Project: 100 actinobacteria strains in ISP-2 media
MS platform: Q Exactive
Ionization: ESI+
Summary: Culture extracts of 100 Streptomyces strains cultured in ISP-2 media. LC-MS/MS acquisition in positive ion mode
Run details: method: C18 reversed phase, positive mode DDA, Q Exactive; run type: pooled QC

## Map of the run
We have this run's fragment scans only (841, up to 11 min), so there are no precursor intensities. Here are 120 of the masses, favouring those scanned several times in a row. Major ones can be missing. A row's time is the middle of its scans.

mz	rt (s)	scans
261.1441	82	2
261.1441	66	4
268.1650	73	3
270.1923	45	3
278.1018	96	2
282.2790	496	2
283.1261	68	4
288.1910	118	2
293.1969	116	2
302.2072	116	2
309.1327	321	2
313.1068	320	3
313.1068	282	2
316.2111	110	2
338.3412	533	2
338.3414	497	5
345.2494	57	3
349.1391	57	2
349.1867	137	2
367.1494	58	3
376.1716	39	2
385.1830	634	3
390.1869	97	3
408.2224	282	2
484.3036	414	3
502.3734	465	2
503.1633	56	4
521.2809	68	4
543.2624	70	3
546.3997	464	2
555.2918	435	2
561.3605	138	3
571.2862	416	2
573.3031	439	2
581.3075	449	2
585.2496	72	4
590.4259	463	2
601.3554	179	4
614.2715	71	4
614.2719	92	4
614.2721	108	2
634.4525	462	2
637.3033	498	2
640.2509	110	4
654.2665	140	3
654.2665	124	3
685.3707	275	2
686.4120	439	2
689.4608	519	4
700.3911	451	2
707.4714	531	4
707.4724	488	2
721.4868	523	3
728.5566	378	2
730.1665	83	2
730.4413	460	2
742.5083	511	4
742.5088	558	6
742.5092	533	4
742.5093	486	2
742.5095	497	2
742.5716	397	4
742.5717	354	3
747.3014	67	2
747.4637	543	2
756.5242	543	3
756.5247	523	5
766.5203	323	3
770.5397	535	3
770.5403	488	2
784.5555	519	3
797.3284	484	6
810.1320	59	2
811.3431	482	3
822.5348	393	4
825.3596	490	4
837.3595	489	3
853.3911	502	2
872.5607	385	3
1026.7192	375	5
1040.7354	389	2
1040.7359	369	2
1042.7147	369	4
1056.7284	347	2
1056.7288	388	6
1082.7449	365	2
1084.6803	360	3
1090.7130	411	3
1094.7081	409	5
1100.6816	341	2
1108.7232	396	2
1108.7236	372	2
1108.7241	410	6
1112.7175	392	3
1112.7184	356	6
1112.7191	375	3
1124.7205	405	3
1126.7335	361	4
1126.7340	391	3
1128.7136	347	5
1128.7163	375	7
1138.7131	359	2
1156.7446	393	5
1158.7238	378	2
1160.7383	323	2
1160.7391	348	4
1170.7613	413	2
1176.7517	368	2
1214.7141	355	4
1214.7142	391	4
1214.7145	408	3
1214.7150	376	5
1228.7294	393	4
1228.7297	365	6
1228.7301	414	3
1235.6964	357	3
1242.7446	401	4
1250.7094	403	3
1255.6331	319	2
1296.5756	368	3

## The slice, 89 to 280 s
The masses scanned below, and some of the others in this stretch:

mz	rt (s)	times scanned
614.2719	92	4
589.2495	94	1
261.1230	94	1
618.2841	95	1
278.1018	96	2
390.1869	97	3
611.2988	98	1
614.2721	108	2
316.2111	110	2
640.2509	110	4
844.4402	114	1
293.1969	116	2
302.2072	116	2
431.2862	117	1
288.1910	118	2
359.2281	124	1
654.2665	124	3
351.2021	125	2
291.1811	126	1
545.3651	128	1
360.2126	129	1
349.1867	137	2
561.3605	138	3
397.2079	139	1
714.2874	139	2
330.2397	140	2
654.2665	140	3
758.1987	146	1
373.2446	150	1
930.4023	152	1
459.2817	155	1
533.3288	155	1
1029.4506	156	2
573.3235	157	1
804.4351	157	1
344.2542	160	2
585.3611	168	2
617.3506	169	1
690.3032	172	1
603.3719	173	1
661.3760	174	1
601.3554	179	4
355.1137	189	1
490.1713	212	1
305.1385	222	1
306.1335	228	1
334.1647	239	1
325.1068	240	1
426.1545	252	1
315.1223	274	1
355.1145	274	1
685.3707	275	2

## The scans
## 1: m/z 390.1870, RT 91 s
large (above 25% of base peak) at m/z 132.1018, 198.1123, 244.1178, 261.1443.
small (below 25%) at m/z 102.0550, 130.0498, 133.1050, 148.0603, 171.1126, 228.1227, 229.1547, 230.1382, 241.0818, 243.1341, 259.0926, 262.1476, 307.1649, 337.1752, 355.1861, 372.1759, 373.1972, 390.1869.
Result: Likely formula C16H27N3O8 ([M+H]+, ion C16H28N3O8+). (p = 0.98).
Annotated peaks: 390.1869: C16H28N3O8+ precursor | 372.1759: C16H26N3O7+ (H2O lost) | 261.1443: C11H21N2O5+ | 244.1178: C11H18NO5+ | 243.1341: C11H19N2O4+ | 241.0818: C10H13N2O5+ | 230.1382: C11H20NO4+ | 229.1547: C11H21N2O3+ | 198.1123: C10H16NO3+ | 148.0603: C5H10NO4+ | 132.1018: C6H14NO2+ | 130.0498: C5H8NO3+ | 102.0550: C4H8NO2+

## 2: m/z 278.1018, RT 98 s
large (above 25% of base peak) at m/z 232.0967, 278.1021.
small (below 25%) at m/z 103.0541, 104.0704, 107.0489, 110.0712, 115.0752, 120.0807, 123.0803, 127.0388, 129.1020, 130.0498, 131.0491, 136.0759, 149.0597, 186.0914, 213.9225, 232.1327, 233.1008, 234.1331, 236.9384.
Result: The ion is C14H16NO5+. (p = 0.99). Likely class: Carboxylic acids and derivatives.
Annotated peaks: 278.1021: C14H16NO5+ precursor | 232.0967: C13H14NO3+ (CH2O2 lost) | 186.0914: C12H12NO+ (C2H4O4 lost) | 149.0597: C9H9O2+ | 131.0491: C9H7O+ | 123.0803: C8H11O+ | 120.0807: C8H10N+ | 103.0541: C8H7+

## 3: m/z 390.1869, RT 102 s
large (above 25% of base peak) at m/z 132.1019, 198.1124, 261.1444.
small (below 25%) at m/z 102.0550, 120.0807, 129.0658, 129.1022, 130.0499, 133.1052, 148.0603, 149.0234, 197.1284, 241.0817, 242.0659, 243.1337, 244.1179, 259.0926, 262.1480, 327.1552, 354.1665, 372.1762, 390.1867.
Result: Likely formula C16H27N3O8 ([M+H]+, ion C16H28N3O8+). (p = 0.97). Likely class: Carboxylic acids and derivatives.
Annotated peaks: 390.1867: C16H28N3O8+ precursor | 372.1762: C16H26N3O7+ (H2O lost) | 261.1444: C11H21N2O5+ | 259.0926: C10H15N2O6+ | 244.1179: C11H18NO5+ | 243.1337: C11H19N2O4+ | 241.0817: C10H13N2O5+ | 198.1124: C10H16NO3+ | 148.0603: C5H10NO4+ | 132.1019: C6H14NO2+ | 130.0499: C5H8NO3+

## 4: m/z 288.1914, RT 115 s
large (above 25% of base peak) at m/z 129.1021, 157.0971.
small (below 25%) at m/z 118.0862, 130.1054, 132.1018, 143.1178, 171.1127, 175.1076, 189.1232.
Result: Likely formula C13H25N3O4 ([M+H]+, ion C13H26N3O4+). (p = 1.00).
Annotated peaks: 189.1232: C8H17N2O3+ (C5H9NO lost) | 175.1076: C7H15N2O3+ | 171.1127: C8H15N2O2+ | 157.0971: C7H13N2O2+ | 143.1178: C7H15N2O+ | 132.1018: C6H14NO2+ | 129.1021: C6H13N2O+ | 118.0862: C5H12NO2+

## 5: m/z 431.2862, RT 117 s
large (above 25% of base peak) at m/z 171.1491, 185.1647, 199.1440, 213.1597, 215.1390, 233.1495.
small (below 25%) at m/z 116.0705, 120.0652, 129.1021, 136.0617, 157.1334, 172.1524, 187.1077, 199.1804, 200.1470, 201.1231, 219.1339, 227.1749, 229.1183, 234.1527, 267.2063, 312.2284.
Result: Likely formula C20H38N4O6 ([M+H]+, ion C20H39N4O6+). (p = 0.99).
Annotated peaks: 312.2284: C16H30N3O3+ | 267.2063: C15H27N2O2+ | 233.1495: C10H21N2O4+ | 229.1183: C10H17N2O4+ | 227.1749: C12H23N2O2+ | 219.1339: C9H19N2O4+ | 215.1390: C10H19N2O3+ | 213.1597: C11H21N2O2+ | 201.1231: C9H17N2O3+ | 199.1804: C11H23N2O+ | 199.1440: C10H19N2O2+ | 187.1077: C8H15N2O3+ | 185.1647: C10H21N2O+ | 171.1491: C9H19N2O+ | 157.1334: C8H17N2O+ | 129.1021: C6H13N2O+ | 120.0652: C4H10NO3+ | 116.0705: C5H10NO2+

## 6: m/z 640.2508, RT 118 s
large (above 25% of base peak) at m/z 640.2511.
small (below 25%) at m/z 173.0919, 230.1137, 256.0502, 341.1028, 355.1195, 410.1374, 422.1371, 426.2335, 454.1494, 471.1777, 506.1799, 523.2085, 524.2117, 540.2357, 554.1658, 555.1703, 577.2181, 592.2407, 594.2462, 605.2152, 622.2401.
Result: Ion C31H36F2N7O4S+; neutral C31H35F2N7O4S, RDBE 17; structure open.
Annotated peaks: 640.2511: C31H36F2N7O4S+ precursor | 622.2401: C31H34F2N7O3S+ (H2O lost) | 605.2152: C31H31F2N6O3S+ (H2O + NH3 lost) | 594.2462: C30H34F2N7O2S+ (CH2O2 lost) | 577.2181: C30H31F2N6O2S+ (CH5NO2 lost) | 554.1658: C27H26F2N5O4S+ (C4H10N2 lost) | 173.0919: C7H13N2O3+

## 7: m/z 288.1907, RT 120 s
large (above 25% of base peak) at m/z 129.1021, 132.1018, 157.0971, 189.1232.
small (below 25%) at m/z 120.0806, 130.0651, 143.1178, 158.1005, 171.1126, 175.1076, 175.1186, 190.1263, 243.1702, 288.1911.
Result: Likely formula C13H25N3O4 ([M+H]+, ion C13H26N3O4+). (p = 1.00).
Annotated peaks: 288.1911: C13H26N3O4+ precursor | 243.1702: C12H23N2O3+ (CH3NO lost) | 189.1232: C8H17N2O3+ (C5H9NO lost) | 171.1126: C8H15N2O2+ | 157.0971: C7H13N2O2+ | 143.1178: C7H15N2O+ | 132.1018: C6H14NO2+ | 130.0651: C9H8N+ | 129.1021: C6H13N2O+
Candidates for C13H25N3O4 [M+H]+, with the chance of each: Val-Gly-Ile, CCC(C)C(NC(=O)CNC(=O)C(N)C(C)C)C(=O)O (0.16) | Val-Gly-Leu, CC(C)CC(NC(=O)CNC(=O)C(N)C(C)C)C(=O)O (0.04) | something else (0.80)

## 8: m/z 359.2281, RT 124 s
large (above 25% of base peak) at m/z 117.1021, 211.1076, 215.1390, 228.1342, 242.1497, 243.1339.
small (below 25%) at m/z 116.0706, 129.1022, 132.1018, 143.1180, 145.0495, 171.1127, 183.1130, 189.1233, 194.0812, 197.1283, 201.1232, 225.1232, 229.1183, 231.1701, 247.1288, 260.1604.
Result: Likely formula C16H30N4O5 ([M+H]+, ion C16H31N4O5+). (p = 0.97).
Annotated peaks: 260.1604: C11H22N3O4+ (C5H9NO lost) | 247.1288: C10H19N2O5+ | 243.1339: C11H19N2O4+ | 242.1497: C11H20N3O3+ | 231.1701: C11H23N2O3+ | 229.1183: C10H17N2O4+ | 228.1342: C10H18N3O3+ | 225.1232: C11H17N2O3+ | 215.1390: C10H19N2O3+ | 211.1076: C10H15N2O3+ | 201.1232: C9H17N2O3+ | 197.1283: C10H17N2O2+ | 194.0812: C10H12NO3+ | 189.1233: C8H17N2O3+ | 183.1130: C9H15N2O2+ | 171.1127: C8H15N2O2+ | 145.0495: C6H9O4+ | 143.1180: C7H15N2O+ | 132.1018: C6H14NO2+ | 129.1022: C6H13N2O+ | 117.1021: C5H13N2O+ | 116.0706: C5H10NO2+

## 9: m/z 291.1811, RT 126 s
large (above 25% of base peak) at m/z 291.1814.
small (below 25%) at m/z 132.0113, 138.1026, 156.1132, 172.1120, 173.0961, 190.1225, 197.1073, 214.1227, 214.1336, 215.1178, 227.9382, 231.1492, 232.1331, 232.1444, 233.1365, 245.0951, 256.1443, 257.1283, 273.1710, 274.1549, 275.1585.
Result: Likely formula C15H22N4O2 ([M+H]+, ion C15H23N4O2+). (p = 0.94).
Annotated peaks: 291.1814: C15H23N4O2+ precursor | 274.1549: C15H20N3O2+ (NH3 lost) | 273.1710: C15H21N4O+ (H2O lost) | 256.1443: C15H18N3O+ (H2O + NH3 lost) | 232.1444: C13H18N3O+ (C2H5NO lost) | 232.1331: C14H18NO2+ (CH5N3 lost) | 231.1492: C14H19N2O+ (CH4N2O lost) | 215.1178: C13H15N2O+ (C2H8N2O lost) | 214.1336: C13H16N3+ (C2H7NO2 lost) | 214.1227: C14H16NO+ (CH7N3O lost) | 197.1073: C13H13N2+ | 190.1225: C12H16NO+ | 173.0961: C12H13O+ | 172.1120: C12H14N+ | 156.1132: C7H14N3O+ | 138.1026: C7H12N3+

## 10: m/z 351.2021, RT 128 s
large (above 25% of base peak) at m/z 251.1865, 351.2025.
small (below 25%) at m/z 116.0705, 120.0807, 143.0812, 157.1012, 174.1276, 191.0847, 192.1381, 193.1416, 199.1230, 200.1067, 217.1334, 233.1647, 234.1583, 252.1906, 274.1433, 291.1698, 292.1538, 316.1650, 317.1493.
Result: Likely formula C17H26N4O4 ([M+H]+, ion C17H27N4O4+). (p = 0.83).
Annotated peaks: 351.2025: C17H27N4O4+ precursor | 292.1538: C16H22NO4+ (CH5N3 lost) | 251.1865: C13H23N4O+ | 233.1647: C14H21N2O+ | 217.1334: C13H17N2O+ | 200.1067: C13H14NO+ | 192.1381: C12H18NO+ | 174.1276: C12H16N+ | 157.1012: C12H13+ | 120.0807: C8H10N+
Candidates for C17H26N4O4 [M+H]+, with the chance of each: NC(N)=NCCCC(O)C(Cc1ccccc1)NC(=O)CCC(=O)O (in silico) (0.21) | something else (0.79)

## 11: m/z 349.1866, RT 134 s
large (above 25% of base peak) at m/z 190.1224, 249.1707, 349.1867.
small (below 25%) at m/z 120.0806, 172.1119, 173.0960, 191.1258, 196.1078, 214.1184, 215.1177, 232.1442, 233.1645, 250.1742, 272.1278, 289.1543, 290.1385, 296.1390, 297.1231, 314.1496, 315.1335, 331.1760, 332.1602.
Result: Likely formula C17H24N4O4 ([M+H]+, ion C17H25N4O4+). (p = 0.98).
Annotated peaks: 349.1867: C17H25N4O4+ precursor | 332.1602: C17H22N3O4+ (NH3 lost) | 331.1760: C17H23N4O3+ (H2O lost) | 314.1496: C17H20N3O3+ (H2O + NH3 lost) | 296.1390: C17H18N3O2+ (2 H2O + NH3 lost) | 290.1385: C16H20NO4+ (CH5N3 lost) | 289.1543: C16H21N2O3+ (CH4N2O lost) | 272.1278: C16H18NO3+ (CH7N3O lost) | 249.1707: C13H21N4O+ | 233.1645: C14H21N2O+ | 232.1442: C13H18N3O+ | 215.1177: C13H15N2O+ | 214.1184: C9H16N3O3+ | 196.1078: C9H14N3O2+ | 190.1224: C12H16NO+ | 173.0960: C12H13O+ | 172.1119: C12H14N+ | 120.0806: C8H10N+

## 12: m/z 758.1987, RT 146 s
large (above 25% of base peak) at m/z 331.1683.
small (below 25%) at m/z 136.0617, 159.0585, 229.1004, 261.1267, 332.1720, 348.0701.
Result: The ion is C25H42N7O14P2S+. (p = 0.94). Likely class: Fatty Acyls.
Annotated peaks: 159.0585: C6H11N2OS+ | 136.0617: C5H6N5+

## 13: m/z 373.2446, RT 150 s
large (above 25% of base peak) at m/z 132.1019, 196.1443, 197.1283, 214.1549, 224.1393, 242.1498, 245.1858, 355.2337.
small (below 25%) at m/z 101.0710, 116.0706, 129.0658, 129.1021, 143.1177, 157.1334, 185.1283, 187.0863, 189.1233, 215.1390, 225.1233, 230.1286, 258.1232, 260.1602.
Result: Likely formula C17H32N4O5 ([M+H]+, ion C17H33N4O5+). (p = 1.00).
Annotated peaks: 355.2337: C17H31N4O4+ (H2O lost) | 260.1602: C11H22N3O4+ | 245.1858: C12H25N2O3+ | 242.1498: C11H20N3O3+ | 225.1233: C11H17N2O3+ | 224.1393: C11H18N3O2+ | 215.1390: C10H19N2O3+ | 214.1549: C10H20N3O2+ | 197.1283: C10H17N2O2+ | 196.1443: C10H18N3O+ | 189.1233: C8H17N2O3+ | 187.0863: C11H11N2O+ | 185.1283: C9H17N2O2+ | 157.1334: C8H17N2O+ | 143.1177: C7H15N2O+ | 132.1019: C6H14NO2+ | 129.1021: C6H13N2O+ | 129.0658: C5H9N2O2+ | 116.0706: C5H10NO2+ | 101.0710: C4H9N2O+

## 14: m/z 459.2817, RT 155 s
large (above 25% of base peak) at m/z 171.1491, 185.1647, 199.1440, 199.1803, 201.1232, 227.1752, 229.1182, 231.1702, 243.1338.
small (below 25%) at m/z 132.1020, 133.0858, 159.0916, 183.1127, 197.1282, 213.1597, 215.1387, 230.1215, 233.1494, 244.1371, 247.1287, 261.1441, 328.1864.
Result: Likely formula C21H38N4O7 ([M+H]+, ion C21H39N4O7+). (p = 0.97).
Annotated peaks: 328.1864: C15H26N3O5+ | 261.1441: C11H21N2O5+ | 247.1287: C10H19N2O5+ | 243.1338: C11H19N2O4+ | 233.1494: C10H21N2O4+ | 231.1702: C11H23N2O3+ | 229.1182: C10H17N2O4+ | 227.1752: C12H23N2O2+ | 215.1387: C10H19N2O3+ | 213.1597: C11H21N2O2+ | 201.1232: C9H17N2O3+ | 199.1803: C11H23N2O+ | 199.1440: C10H19N2O2+ | 197.1282: C10H17N2O2+ | 185.1647: C10H21N2O+ | 183.1127: C9H15N2O2+ | 171.1491: C9H19N2O+ | 159.0916: C10H11N2+ | 133.0858: C6H13O3+ | 132.1020: C6H14NO2+

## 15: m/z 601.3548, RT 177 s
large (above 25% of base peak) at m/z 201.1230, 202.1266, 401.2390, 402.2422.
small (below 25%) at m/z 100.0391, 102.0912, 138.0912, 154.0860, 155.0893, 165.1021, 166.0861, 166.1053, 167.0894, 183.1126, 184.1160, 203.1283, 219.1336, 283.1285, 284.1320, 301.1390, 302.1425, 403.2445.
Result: Likely formula C27H48N6O9 ([M+H]+, ion C27H49N6O9+). (p = 1.00).
Annotated peaks: 401.2390: C18H33N4O6+ | 301.1390: C13H21N2O6+ | 283.1285: C13H19N2O5+ | 201.1230: C9H17N2O3+ | 183.1126: C9H15N2O2+ | 166.0861: C9H12NO2+ | 165.1021: C9H13N2O+ | 154.0860: C8H12NO2+ | 102.0912: C5H12NO+ | 100.0391: C4H6NO2+
Candidates for C27H48N6O9 [M+H]+, with the chance of each: deferrioxamine E, O=C1CCC(O)=NCCCCCN(O)C(=O)CCC(O)=NCCCCCN(O)C(=O)CCC(O)=NCCCCCN1O (0.23) | something else (0.77)

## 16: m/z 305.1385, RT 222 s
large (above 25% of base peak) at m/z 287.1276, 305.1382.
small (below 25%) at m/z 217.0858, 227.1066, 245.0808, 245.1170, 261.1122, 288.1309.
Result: Likely formula C17H20O5 ([M+H]+, ion C17H21O5+). (p = 0.93).
Annotated peaks: 305.1382: C17H21O5+ precursor | 287.1276: C17H19O4+ (H2O lost) | 261.1122: C15H17O4+ (C2H4O lost) | 245.1170: C15H17O3+ (C2H4O2 lost) | 245.0808: C14H13O4+ (C3H8O lost) | 217.0858: C13H13O3+ (C4H8O2 lost)

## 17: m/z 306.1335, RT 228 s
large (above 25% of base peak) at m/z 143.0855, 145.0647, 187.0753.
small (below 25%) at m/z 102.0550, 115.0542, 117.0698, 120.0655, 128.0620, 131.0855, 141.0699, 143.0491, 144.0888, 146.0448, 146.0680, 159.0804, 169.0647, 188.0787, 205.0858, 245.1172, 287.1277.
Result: Likely formula C16H19NO5 ([M+H]+, ion C16H20NO5+). (p = 0.77).
Annotated peaks: 187.0753: C12H11O2+ | 169.0647: C12H9O+ | 159.0804: C11H11O+ | 145.0647: C10H9O+ | 143.0855: C11H11+ | 131.0855: C10H11+ | 128.0620: C10H8+• | 120.0655: C4H10NO3+ | 117.0698: C9H9+ | 102.0550: C4H8NO2+

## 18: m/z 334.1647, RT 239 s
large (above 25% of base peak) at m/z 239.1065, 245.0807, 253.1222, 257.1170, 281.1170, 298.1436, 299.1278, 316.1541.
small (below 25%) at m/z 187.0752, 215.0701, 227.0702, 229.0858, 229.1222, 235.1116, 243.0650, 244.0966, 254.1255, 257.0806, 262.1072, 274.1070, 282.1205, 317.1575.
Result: The ion is C18H24NO5+. (p = 0.99).
Annotated peaks: 316.1541: C18H22NO4+ (H2O lost) | 299.1278: C18H19O4+ (H2O + NH3 lost) | 298.1436: C18H20NO3+ (2 H2O lost) | 281.1170: C18H17O3+ (2 H2O + NH3 lost) | 274.1070: C15H16NO4+ (C3H8O lost) | 262.1072: C14H16NO4+ (C4H8O lost) | 257.1170: C16H17O3+ (C2H7NO2 lost) | 257.0806: C15H13O4+ | 253.1222: C17H17O2+ | 245.0807: C14H13O4+ (C4H11NO lost) | 244.0966: C14H14NO3+ (C4H10O2 lost) | 239.1065: C16H15O2+ | 235.1116: C17H15O+ | 229.1222: C15H17O2+ | 229.0858: C14H13O3+ | 215.0701: C13H11O3+ | 187.0752: C12H11O2+

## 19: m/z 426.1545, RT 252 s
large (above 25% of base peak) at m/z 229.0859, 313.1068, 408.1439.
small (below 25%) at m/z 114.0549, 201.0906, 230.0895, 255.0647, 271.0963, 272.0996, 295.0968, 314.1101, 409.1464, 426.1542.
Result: Tentative composition C23H24NO7+. (p = 0.69).
Annotated peaks: 426.1542: C23H24NO7+ precursor | 408.1439: C23H22NO6+ (H2O lost) | 313.1068: C18H17O5+ | 271.0963: C16H15O4+ | 255.0647: C15H11O4+ | 229.0859: C14H13O3+ | 201.0906: C13H13O2+ | 114.0549: C5H8NO2+

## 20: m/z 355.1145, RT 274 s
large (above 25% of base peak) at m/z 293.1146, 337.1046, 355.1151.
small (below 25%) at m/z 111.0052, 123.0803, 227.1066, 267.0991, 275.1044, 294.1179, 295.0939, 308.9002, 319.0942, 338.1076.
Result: Likely formula C18H20O6 ([M+Na]+, ion C18H20NaO6+). (p = 0.95).
Annotated peaks: 355.1151: C18H20NaO6+ precursor | 337.1046: C18H18NaO5+ (H2O lost) | 293.1146: C17H18NaO3+ (CH2O3 lost) | 267.0991: C15H16NaO3+ (C3H4O3 lost) | 227.1066: C15H15O2+

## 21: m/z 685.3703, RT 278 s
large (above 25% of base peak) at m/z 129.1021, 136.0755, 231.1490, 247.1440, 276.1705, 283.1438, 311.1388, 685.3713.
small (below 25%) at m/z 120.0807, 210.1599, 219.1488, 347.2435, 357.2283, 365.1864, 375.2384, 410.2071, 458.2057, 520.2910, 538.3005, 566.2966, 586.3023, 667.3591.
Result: Likely formula C38H48N6O6 ([M+H]+, ion C38H49N6O6+). (p = 1.00).
Annotated peaks: 685.3713: C38H49N6O6+ precursor | 667.3591: C38H47N6O5+ (H2O lost) | 586.3023: C33H40N5O5+ (C5H9NO lost) | 566.2966: C30H40N5O6+ | 538.3005: C29H40N5O5+ | 520.2910: C29H38N5O4+ | 458.2057: C25H26N6O3+• | 410.2071: C23H28N3O4+ | 375.2384: C20H31N4O3+ | 365.1864: C22H25N2O3+ | 357.2283: C20H29N4O2+ | 311.1388: C18H19N2O3+ | 283.1438: C17H19N2O2+ | 276.1705: C15H22N3O2+ | 247.1440: C14H19N2O2+ | 231.1490: C14H19N2O+ | 219.1488: C13H19N2O+ | 210.1599: C11H20N3O+ | 136.0755: C8H10NO+ | 129.1021: C6H13N2O+ | 120.0807: C8H10N+

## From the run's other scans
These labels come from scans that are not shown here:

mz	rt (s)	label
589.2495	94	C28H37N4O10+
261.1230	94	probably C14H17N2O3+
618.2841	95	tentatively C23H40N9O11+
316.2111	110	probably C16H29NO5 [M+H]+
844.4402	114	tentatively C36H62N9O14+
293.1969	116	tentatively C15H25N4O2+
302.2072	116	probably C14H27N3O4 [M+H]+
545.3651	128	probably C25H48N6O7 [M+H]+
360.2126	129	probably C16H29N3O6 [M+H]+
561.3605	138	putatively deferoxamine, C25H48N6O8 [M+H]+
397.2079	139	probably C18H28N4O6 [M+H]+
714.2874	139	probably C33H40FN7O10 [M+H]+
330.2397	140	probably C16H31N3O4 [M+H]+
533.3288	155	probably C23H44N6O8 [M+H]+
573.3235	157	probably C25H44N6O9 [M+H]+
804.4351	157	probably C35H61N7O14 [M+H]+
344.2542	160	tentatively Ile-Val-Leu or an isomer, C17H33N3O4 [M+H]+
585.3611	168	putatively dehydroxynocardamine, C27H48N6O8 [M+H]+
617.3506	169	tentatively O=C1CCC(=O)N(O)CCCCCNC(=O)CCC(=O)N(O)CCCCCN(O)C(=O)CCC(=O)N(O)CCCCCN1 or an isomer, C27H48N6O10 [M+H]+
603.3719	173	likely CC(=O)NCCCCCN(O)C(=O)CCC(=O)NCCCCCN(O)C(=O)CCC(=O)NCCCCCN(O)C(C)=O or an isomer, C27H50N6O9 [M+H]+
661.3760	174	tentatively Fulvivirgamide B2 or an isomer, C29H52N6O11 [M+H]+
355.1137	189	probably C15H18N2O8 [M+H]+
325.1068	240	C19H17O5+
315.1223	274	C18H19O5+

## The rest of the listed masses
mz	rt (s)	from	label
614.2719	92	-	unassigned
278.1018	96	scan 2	C14H16NO5+
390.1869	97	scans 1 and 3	probably C16H27N3O8 [M+H]+
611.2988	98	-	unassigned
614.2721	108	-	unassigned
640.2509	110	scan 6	C31H36F2N7O4S+
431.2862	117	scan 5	probably C20H38N4O6 [M+H]+
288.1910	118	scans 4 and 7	probably C13H25N3O4 [M+H]+
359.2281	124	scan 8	probably C16H30N4O5 [M+H]+
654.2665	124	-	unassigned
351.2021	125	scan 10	probably C17H26N4O4 [M+H]+
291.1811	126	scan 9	probably C15H22N4O2 [M+H]+
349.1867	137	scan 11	probably C17H24N4O4 [M+H]+
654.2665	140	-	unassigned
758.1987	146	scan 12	C25H42N7O14P2S+
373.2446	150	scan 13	probably C17H32N4O5 [M+H]+
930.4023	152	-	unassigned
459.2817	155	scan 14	probably C21H38N4O7 [M+H]+
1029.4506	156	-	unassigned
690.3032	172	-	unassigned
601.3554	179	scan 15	probably C27H48N6O9 [M+H]+
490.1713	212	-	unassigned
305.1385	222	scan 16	probably C17H20O5 [M+H]+
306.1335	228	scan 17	probably C16H19NO5 [M+H]+
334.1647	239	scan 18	C18H24NO5+
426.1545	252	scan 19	tentatively C23H24NO7+
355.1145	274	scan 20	probably C18H20O6 [M+Na]+
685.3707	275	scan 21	probably C38H48N6O6 [M+H]+